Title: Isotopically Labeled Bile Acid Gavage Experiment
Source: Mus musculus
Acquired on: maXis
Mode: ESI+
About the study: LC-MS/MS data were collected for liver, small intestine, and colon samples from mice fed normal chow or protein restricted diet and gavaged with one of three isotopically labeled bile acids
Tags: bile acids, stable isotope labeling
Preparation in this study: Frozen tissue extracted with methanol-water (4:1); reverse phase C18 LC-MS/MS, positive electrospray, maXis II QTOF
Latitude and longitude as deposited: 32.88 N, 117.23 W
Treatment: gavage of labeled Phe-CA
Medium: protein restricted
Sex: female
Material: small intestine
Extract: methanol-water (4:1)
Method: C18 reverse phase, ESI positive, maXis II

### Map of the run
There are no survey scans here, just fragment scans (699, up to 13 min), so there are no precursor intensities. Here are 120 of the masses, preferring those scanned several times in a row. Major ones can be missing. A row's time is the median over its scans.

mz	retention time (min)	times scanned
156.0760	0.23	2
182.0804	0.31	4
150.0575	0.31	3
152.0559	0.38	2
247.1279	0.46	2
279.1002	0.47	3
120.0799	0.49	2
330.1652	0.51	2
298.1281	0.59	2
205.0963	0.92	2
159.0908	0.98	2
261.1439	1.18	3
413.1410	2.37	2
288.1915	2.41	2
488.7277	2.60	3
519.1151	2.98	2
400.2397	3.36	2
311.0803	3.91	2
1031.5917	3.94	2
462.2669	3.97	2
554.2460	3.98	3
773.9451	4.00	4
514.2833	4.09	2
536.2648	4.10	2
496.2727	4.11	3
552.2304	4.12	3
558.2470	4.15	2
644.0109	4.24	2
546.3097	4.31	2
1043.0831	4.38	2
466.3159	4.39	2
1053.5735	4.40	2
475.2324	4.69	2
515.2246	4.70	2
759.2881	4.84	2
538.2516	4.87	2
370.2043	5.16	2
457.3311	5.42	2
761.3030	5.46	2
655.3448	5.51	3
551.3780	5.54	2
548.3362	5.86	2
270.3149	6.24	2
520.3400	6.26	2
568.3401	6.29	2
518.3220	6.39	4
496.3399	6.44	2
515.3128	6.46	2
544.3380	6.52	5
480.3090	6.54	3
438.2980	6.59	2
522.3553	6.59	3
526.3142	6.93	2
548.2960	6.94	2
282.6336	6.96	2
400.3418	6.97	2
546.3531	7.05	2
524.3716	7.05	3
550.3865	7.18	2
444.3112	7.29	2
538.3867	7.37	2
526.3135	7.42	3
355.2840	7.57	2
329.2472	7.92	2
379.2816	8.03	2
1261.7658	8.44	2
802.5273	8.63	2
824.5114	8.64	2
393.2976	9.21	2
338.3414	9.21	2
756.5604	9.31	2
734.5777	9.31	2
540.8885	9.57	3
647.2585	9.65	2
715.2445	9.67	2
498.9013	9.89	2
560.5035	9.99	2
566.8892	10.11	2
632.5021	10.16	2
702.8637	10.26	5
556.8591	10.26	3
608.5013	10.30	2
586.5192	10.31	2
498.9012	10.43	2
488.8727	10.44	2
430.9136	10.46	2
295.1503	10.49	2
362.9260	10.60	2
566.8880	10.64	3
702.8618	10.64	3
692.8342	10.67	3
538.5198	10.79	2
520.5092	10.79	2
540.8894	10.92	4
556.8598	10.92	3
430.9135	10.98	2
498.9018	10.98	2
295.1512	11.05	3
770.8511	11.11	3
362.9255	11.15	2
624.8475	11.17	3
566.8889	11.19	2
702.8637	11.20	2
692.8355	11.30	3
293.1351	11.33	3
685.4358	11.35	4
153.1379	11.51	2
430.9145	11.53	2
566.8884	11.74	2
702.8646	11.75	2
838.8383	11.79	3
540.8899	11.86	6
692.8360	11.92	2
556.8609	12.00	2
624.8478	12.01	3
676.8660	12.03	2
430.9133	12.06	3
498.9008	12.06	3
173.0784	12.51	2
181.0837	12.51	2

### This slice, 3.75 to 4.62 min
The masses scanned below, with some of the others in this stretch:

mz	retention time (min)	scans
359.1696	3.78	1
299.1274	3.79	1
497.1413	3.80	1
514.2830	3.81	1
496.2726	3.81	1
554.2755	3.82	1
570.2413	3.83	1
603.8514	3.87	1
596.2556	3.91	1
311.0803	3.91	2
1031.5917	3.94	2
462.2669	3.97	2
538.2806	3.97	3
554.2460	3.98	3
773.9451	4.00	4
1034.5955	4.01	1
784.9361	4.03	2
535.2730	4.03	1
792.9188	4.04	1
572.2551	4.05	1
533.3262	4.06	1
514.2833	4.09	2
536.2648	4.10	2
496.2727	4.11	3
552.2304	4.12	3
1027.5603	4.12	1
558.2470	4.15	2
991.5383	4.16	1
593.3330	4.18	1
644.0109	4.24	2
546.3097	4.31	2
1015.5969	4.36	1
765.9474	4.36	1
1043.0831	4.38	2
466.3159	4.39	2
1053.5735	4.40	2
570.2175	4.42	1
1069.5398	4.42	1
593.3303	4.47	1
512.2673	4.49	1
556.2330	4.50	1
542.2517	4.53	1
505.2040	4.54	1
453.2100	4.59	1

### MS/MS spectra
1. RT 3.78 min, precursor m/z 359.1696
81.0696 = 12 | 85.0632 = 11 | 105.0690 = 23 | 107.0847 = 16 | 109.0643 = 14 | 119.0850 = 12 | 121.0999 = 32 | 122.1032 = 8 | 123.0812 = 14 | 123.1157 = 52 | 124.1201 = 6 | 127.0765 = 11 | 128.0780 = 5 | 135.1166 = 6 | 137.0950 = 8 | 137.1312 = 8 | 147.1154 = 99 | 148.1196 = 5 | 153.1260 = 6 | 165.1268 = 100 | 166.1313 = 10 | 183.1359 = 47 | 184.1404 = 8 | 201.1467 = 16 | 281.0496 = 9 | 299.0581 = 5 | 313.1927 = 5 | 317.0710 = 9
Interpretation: Ion formula probably C17H27O8+. This spectrum alone may not be enough to confirm it. (p = 0.62).
Peak formulas, by exact mass:
201.1467 C11H21O3+
183.1359 C11H19O2+
165.1268 C11H17O+
153.1260 C10H17O+
147.1154 C11H15+
137.1312 C10H17+
137.0950 C9H13O+
135.1166 C10H15+
123.1157 C9H15+
121.0999 C9H13+
119.0850 C9H11+
109.0643 C7H9O+
107.0847 C8H11+
105.0690 C8H9+
81.0696 C6H9+

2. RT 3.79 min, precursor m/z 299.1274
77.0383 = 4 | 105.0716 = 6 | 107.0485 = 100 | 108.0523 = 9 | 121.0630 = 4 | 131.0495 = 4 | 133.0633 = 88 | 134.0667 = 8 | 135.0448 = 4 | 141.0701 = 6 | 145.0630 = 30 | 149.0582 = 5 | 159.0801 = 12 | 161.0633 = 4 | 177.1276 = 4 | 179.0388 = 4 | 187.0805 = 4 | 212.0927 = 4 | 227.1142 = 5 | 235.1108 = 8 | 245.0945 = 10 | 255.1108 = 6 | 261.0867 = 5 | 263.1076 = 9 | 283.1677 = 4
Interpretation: Putatively Enterolactone (C18H18O4, [M+H]+): O=C1OCC(Cc2cccc(O)c2)C1Cc1cccc(O)c1. Class: Lignans, neolignans and related compounds > Furanoid lignans.
Peak formulas, by exact mass:
245.0945 C18H13O+ (3 H2O lost)
235.1108 C17H15O+ (CH2O2 + H2O lost)
159.0801 C11H11O+
149.0582 C9H9O2+
145.0630 C10H9O+
133.0633 C9H9O+
107.0485 C7H7O+ from *Cc1cccc(O)c1

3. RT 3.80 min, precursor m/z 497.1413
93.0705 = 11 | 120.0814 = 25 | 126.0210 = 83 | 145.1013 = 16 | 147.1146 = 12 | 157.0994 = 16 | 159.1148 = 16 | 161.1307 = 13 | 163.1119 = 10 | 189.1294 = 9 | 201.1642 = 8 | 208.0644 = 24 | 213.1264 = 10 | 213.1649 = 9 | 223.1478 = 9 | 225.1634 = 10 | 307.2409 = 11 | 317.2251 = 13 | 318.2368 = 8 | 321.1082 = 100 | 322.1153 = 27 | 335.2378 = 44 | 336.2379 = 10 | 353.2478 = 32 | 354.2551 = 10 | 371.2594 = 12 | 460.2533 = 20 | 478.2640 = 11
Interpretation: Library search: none. Formula: undetermined. Neutral losses: C6H8O6 to 321.1082.

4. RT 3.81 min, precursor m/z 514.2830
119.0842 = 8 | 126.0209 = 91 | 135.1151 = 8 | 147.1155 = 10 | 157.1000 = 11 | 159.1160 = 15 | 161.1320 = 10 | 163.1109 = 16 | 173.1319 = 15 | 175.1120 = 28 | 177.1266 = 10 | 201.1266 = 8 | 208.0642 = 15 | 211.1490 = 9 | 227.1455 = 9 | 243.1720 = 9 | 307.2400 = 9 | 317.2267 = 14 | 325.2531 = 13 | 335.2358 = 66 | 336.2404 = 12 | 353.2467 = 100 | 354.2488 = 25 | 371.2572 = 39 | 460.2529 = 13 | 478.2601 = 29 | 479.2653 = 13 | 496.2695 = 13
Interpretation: [M+H]+ of C26H43NO7S; best candidate, uncertain: 7-oxo-taurodeoxycholate, CC(CCC(=O)NCCS(=O)(=O)O)C1CCC2C3C(=O)CC4CC(O)CCC4(C)C3CC(O)C12C. (p = 0.63). Class: Steroids and steroid derivatives.
Structure candidates for C26H43NO7S [M+H]+, most likely first:
7-oxo-taurodeoxycholate, CC(CCC(=O)NCCS(=O)(=O)O)C1CCC2C3C(=O)CC4CC(O)CCC4(C)C3CC(O)C12C, p=0.63
not listed, p=0.37
Peak formulas, by exact mass:
496.2695 C26H42NO6S+ (H2O lost)
478.2601 C26H40NO5S+ (2 H2O lost)
371.2572 C24H35O3+
353.2467 C24H33O2+
335.2358 C24H31O+
325.2531 C20H37OS+
317.2267 C21H33S+
307.2400 C23H31+
243.1720 C17H23O+
227.1455 C13H23OS+
201.1266 C14H17O+
177.1266 C12H17O+
173.1319 C13H17+
163.1109 C11H15O+
161.1320 C12H17+
159.1160 C12H15+
157.1000 C12H13+
147.1155 C11H15+
135.1151 C10H15+
126.0209 C2H8NO3S+
119.0842 C9H11+

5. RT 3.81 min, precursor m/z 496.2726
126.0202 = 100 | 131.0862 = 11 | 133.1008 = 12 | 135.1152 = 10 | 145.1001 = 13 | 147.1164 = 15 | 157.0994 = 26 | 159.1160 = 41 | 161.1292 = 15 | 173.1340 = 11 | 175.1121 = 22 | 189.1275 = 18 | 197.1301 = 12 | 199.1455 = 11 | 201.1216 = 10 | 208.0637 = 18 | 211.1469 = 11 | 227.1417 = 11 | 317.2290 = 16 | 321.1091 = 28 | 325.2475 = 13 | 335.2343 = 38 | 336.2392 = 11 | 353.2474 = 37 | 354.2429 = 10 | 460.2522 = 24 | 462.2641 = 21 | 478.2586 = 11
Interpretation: Appears at about the same time as scan 4, and the two masses fit one molecule, C26H43NO7S, as [M+H]+ there and [M+H-H2O]+ here. So this ion is probably C26H42NO6S+.
Peak formulas, by exact mass:
478.2586 C26H40NO5S+ (H2O lost)
354.2429 C20H36NO2S+
353.2474 C21H37O2S+
335.2343 C24H31O+
227.1417 C16H19O+
211.1469 C16H19+
173.1340 C10H21S+
159.1160 C12H15+
157.0994 C12H13+
147.1164 C11H15+
145.1001 C11H13+
135.1152 C10H15+
133.1008 C10H13+
126.0202 C2H8NO3S+

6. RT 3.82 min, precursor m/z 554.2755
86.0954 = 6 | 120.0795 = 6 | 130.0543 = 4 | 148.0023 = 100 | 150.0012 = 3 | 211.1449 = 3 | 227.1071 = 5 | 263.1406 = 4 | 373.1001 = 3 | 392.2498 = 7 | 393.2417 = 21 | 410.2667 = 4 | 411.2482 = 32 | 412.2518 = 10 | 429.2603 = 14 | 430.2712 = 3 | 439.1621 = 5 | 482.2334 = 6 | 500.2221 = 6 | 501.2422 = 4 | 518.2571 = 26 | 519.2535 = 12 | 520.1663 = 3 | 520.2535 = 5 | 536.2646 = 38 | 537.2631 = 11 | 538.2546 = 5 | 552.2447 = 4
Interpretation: Likely formula C26H45NO8S ([M+Na]+, ion C26H45NNaO8S+). (p = 0.92). Class: Steroids and steroid derivatives.
Structure candidates for C26H45NO8S [M+Na]+, most likely first:
CC(CCC(=O)NCCS(=O)(=O)O)C1CCC2C3C(O)C(O)C4CC(O)CCC4(C)C3CC(O)C12C (in silico), p=0.08
CC(CCC(=O)NCCS(=O)(=O)O)C1CCC2C3C(O)CC4C(O)C(O)CCC4(C)C3CC(O)C12C, p=0.04
not listed, p=0.88
Peak formulas, by exact mass:
410.2667 C21H41NNaO3S+
227.1071 C10H20NaO2S+
120.0795 C8H10N+
86.0954 C5H12N+

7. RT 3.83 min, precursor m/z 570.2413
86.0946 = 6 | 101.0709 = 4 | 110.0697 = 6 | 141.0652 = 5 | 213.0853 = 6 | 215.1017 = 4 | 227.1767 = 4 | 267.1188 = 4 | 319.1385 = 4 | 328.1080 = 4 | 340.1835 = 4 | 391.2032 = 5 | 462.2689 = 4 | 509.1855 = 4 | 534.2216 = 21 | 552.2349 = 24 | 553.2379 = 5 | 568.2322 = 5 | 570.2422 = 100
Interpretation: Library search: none. Formula: undetermined. Small ions: 141.0652 C6H9N2O2+, 101.0709 C4H9N2O+.

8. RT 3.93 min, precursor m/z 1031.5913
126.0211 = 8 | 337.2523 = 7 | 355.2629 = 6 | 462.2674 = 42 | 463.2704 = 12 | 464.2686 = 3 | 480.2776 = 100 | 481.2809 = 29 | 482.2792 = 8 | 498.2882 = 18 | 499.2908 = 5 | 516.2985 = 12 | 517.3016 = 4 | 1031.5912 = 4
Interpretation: Ion formula C52H91N2O14S2+; adduct and structure open. (p = 1.00). Class: Steroids and steroid derivatives.
Peak formulas, by exact mass:
1031.5912 precursor
355.2629 C21H39O2S+
337.2523 C21H37OS+
126.0211 C2H8NO3S+

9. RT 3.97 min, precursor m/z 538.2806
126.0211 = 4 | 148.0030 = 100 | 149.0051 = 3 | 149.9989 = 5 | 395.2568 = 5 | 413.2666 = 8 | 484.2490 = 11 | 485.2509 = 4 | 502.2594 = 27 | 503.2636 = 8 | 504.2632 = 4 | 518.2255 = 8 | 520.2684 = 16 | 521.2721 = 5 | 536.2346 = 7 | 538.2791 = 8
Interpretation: Ion formula C26H45NNaO7S+; adduct and structure open. (p = 1.00). Class: Steroids and steroid derivatives.
Peak formulas, by exact mass:
538.2791 precursor
520.2684 C26H43NNaO6S+ (H2O lost)
413.2666 C21H42NaO4S+
395.2568 C21H40NaO3S+
149.9989 C7H4NOS+

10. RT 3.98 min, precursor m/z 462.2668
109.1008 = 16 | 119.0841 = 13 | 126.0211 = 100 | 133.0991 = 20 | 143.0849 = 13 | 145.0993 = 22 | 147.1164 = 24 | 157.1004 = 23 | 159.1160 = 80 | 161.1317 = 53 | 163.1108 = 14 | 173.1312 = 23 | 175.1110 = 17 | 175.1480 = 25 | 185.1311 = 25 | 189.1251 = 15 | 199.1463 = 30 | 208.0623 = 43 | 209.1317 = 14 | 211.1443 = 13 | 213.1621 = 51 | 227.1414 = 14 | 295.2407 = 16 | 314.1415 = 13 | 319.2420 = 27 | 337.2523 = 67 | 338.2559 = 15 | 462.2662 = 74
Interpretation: Ion formula probably C26H40NO4S+. May be an in-source fragment. (p = 0.64).
Peak formulas, by exact mass:
462.2662 precursor
319.2420 C21H35S+
314.1415 C15H24NO4S+
295.2407 C22H31+
227.1414 C16H19O+
213.1621 C16H21+
209.1317 C16H17+
208.0623 C7H14NO4S+
199.1463 C15H19+
185.1311 C14H17+
175.1480 C13H19+
175.1110 C12H15O+
173.1312 C13H17+
163.1108 C11H15O+
161.1317 C12H17+
159.1160 C12H15+
157.1004 C12H13+
147.1164 C11H15+
143.0849 C11H11+
126.0211 C2H8NO3S+
119.0841 C9H11+
109.1008 C8H13+

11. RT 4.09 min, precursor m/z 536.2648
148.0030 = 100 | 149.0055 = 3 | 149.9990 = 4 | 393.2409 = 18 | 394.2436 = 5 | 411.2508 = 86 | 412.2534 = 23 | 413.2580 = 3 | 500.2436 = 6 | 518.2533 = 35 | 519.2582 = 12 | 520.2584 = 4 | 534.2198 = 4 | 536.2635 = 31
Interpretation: Tentatively CC(CCC(=O)NCCS(=O)(=O)O)C1CCC2C3C(O)CC4CC(O)CCC4(C)C3CC(=O)C12C or a related isomer (C26H43NO7S, [M+Na]+). (p = 0.63). Class: Steroids and steroid derivatives.
Peak formulas, by exact mass:
536.2635 precursor
518.2533 C26H41NNaO6S+ (H2O lost)
411.2508 C21H40NaO4S+
393.2409 C21H38NaO3S+
148.0030 C2H7NNaO3S+

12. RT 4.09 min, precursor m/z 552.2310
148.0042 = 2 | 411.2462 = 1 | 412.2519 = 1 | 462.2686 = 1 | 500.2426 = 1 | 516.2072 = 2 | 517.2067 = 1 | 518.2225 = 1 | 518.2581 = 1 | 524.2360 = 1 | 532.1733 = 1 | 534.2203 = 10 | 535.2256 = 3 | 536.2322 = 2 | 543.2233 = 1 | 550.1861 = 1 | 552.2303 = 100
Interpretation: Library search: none. Candidate ion formulas, none certain: C25H40NNaO9P+, score 0.37. Neutral losses: 2 H2O to 516.2072.

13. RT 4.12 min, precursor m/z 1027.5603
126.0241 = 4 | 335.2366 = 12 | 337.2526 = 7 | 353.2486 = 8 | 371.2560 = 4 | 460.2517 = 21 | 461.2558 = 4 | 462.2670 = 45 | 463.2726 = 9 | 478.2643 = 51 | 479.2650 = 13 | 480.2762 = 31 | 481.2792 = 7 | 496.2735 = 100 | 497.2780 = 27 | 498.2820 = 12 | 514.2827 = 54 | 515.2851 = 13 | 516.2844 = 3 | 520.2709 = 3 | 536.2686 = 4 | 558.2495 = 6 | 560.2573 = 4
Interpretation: Comes out with scan 11, and together they fit one molecule, C26H43NO7S, as [M+Na]+ there and [2M+H]+ here. The ion is then C52H87N2O14S2+.
Peak formulas, by exact mass:
353.2486 C21H37O2S+
337.2526 C21H37OS+

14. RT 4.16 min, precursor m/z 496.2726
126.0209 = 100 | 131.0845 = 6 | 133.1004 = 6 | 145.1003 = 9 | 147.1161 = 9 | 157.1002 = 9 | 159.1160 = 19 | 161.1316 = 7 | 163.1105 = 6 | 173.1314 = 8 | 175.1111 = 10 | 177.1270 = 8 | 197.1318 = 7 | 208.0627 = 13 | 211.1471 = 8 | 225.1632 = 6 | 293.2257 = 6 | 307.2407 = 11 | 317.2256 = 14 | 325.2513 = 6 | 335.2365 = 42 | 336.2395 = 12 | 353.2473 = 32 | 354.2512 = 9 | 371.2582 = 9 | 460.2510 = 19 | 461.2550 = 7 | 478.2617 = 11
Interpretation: Ion formula C26H42NO6S+; adduct and structure open. (p = 1.00). Class: Steroids and steroid derivatives.
Peak formulas, by exact mass:
371.2582 C21H39O3S+
353.2473 C21H37O2S+
325.2513 C23H33O+
317.2256 C24H29+
307.2407 C23H31+
293.2257 C22H29+
225.1632 C17H21+
211.1471 C16H19+
208.0627 C7H14NO4S+
197.1318 C15H17+
177.1270 C12H17O+
175.1111 C12H15O+
173.1314 C13H17+
163.1105 C11H15O+
161.1316 C12H17+
159.1160 C12H15+
157.1002 C12H13+
147.1161 C11H15+
145.1003 C11H13+
133.1004 C10H13+
131.0845 C10H11+
126.0209 C2H8NO3S+

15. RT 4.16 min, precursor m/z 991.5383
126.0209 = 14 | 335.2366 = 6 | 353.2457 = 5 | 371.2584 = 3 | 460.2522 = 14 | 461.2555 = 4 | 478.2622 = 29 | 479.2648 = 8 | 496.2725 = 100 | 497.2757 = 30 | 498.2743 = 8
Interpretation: Ion formula probably C52H83N2O12S2+. Another ion of the same compound would help confirm this. (p = 0.85).
Peak formulas, by exact mass:
126.0209 C2H8NO3S+

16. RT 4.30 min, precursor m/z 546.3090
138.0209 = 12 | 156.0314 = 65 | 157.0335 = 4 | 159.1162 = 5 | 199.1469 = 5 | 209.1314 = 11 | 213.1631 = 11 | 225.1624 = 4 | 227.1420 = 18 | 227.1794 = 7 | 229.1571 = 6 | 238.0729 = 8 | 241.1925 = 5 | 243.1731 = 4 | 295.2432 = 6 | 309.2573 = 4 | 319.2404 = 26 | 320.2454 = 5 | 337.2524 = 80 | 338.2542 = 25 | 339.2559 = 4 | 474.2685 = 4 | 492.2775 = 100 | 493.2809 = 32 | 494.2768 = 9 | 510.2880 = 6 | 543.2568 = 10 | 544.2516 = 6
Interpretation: Likely formula C27H47NO8S ([M+H]+, ion C27H48NO8S+). (p = 0.97). Class: Steroids and steroid derivatives.
Structure candidates for C27H47NO8S [M+H]+, most likely first:
CC(CCC(=O)NC(CO)CS(=O)(=O)O)C1CCC2C3C(O)CC4CC(O)CCC4(C)C3CC(O)C12C, p=0.45
CC(CCC(=O)NCC(O)CS(=O)(=O)O)C1CCC2C3C(O)CC4CC(O)CCC4(C)C3CC(O)C12C (in silico), p=0.06
not listed, p=0.49
Peak formulas, by exact mass:
494.2768 C23H44NO8S+ (C4H4 lost)
337.2524 C21H37OS+
319.2404 C24H31+
295.2432 C19H35S+
243.1731 C17H23O+
241.1925 C18H25+
238.0729 C8H16NO5S+
229.1571 C16H21O+
227.1420 C16H19O+
213.1631 C16H21+
209.1314 C16H17+
199.1469 C15H19+
159.1162 C12H15+
156.0314 C3H10NO4S+
138.0209 C3H8NO3S+

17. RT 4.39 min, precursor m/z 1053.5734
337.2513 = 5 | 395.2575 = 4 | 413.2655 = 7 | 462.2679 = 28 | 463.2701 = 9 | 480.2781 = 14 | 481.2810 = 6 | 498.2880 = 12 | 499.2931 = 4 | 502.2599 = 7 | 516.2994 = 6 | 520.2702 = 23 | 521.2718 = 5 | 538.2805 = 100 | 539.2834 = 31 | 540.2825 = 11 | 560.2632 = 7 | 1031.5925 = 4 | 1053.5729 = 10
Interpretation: Ion formula C52H90N2NaO14S2+; adduct and structure open. Some main peaks are unassigned, so the spectrum may be mixed.

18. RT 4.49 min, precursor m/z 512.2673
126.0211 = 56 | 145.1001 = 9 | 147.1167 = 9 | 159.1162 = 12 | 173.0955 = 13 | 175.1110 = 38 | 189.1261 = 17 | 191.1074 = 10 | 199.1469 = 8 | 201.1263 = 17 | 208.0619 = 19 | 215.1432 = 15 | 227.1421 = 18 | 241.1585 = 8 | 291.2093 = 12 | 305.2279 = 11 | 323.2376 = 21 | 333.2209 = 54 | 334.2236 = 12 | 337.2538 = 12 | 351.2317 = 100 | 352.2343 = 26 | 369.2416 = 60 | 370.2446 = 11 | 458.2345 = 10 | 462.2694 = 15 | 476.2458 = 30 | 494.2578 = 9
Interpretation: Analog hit: taurohyocholic acid | CC(CCC(=O)NCCS(=O)(=O)O)C1CCC2C3C(O)C(O)C4CC(O)CCC4(C)C3CCC12C | [M+H-H2O]+ | delta +13.9793 | +O -H2. That gives C26H42NO7S+. Probably CH2 oxidized to a carbonyl; the site is not known. The link is tentative.
Peak formulas, by exact mass:
476.2458 C26H38NO5S+ (2 H2O lost)
369.2416 C24H33O3+
351.2317 C21H35O2S+
337.2538 C21H37OS+
323.2376 C20H35OS+
227.1421 C16H19O+
208.0619 C7H14NO4S+
201.1263 C14H17O+
199.1469 C15H19+
189.1261 C13H17O+
175.1110 C12H15O+
173.0955 C12H13O+
159.1162 C12H15+
147.1167 C11H15+
145.1001 C11H13+
126.0211 C2H8NO3S+

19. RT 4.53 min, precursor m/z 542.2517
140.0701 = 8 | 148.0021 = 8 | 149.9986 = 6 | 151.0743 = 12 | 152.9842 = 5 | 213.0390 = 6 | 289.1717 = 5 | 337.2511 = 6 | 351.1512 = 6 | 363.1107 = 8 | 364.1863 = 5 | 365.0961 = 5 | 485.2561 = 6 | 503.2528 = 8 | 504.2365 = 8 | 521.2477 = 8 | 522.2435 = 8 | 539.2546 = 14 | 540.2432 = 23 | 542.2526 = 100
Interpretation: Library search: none. Formula: undetermined. Neutral losses: HF to 522.2435. Small ions: 140.0701 C7H10NO2+.

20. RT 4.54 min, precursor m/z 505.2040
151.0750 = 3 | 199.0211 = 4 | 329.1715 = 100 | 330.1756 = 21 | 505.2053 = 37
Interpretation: Likely formula C24H34O10 ([M+Na]+, ion C24H34NaO10+). (p = 0.94)

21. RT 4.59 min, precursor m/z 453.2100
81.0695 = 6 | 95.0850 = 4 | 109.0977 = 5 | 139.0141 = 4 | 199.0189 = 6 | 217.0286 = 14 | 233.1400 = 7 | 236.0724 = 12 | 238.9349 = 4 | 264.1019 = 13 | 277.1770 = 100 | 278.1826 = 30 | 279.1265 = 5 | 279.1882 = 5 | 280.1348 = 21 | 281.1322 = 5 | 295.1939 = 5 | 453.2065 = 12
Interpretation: Ion formula probably C21H34NaO9+. (p = 0.76).
Peak formulas, by exact mass:
453.2065 precursor
95.0850 C7H11+
81.0695 C6H9+

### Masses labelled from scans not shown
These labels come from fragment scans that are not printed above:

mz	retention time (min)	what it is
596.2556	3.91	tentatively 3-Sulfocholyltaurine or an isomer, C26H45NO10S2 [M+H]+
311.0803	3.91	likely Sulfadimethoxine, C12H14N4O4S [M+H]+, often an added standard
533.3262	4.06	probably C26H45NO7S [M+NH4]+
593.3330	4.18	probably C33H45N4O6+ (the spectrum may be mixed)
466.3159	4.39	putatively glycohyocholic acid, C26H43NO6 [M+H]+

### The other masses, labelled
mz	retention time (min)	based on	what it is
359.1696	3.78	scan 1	tentatively C17H27O8+
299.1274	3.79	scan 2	putatively Enterolactone, C18H18O4 [M+H]+
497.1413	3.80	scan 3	unknown
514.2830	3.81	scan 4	tentatively 7-oxo-taurodeoxycholate, C26H43NO7S [M+H]+
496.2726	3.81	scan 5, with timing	probably [M+H-H2O]+ of the molecule that gives 514.2830 (tentatively 7-oxo-taurodeoxycholate)
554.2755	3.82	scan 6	probably C26H45NO8S [M+Na]+
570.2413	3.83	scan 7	unknown
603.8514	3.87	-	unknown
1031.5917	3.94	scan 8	C52H91N2O14S2+
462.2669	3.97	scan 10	tentatively C26H40NO4S+
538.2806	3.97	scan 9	C26H45NNaO7S+
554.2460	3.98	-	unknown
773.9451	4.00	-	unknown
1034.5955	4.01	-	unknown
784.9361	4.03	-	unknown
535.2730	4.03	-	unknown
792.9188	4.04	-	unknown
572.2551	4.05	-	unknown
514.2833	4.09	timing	probably [M+H]+ of the molecule that gives 536.2648 (C26H43NO7S)
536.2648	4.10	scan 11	tentatively CC(CCC(=O)NCCS(=O)(=O)O)C1CCC2C3C(O)CC4CC(O)CCC4(C)C3CC(=O)C12C or an isomer, C26H43NO7S [M+Na]+
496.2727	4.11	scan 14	C26H42NO6S+
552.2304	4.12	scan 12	unknown
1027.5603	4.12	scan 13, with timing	probably [2M+H]+ of the molecule that gives 536.2648 (C26H43NO7S)
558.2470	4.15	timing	probably [M+2Na-H]+ of the molecule that gives 536.2648 (C26H43NO7S)
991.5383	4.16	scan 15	tentatively C52H83N2O12S2+
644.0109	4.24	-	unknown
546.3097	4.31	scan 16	probably C27H47NO8S [M+H]+
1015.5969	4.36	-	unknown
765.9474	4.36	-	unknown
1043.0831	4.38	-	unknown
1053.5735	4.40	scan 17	probably C52H90N2NaO14S2+ (the spectrum may be mixed)
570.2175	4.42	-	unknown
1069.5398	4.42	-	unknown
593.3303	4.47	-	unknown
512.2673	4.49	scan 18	C26H42NO7S+
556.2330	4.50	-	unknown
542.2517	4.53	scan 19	unknown
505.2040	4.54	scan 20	probably C24H34O10 [M+Na]+
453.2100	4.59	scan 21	tentatively C21H34NaO9+

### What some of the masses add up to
- At 3.81 min, 2 masses probably come from one molecule, tentatively 7-oxo-taurodeoxycholate (C26H43NO7S): 514.2830 [M+H]+ and 496.2726 [M+H-H2O]+.
- At 4.10 min, 4 masses probably come from one molecule, tentatively CC(CCC(=O)NCCS(=O)(=O)O)C1CCC2C3C(O)CC4CC(O)CCC4(C)C3CC(=O)C12C or an isomer (C26H43NO7S): 536.2648 [M+Na]+, 514.2833 [M+H]+, 558.2470 [M+2Na-H]+ and 1027.5603 [2M+H]+.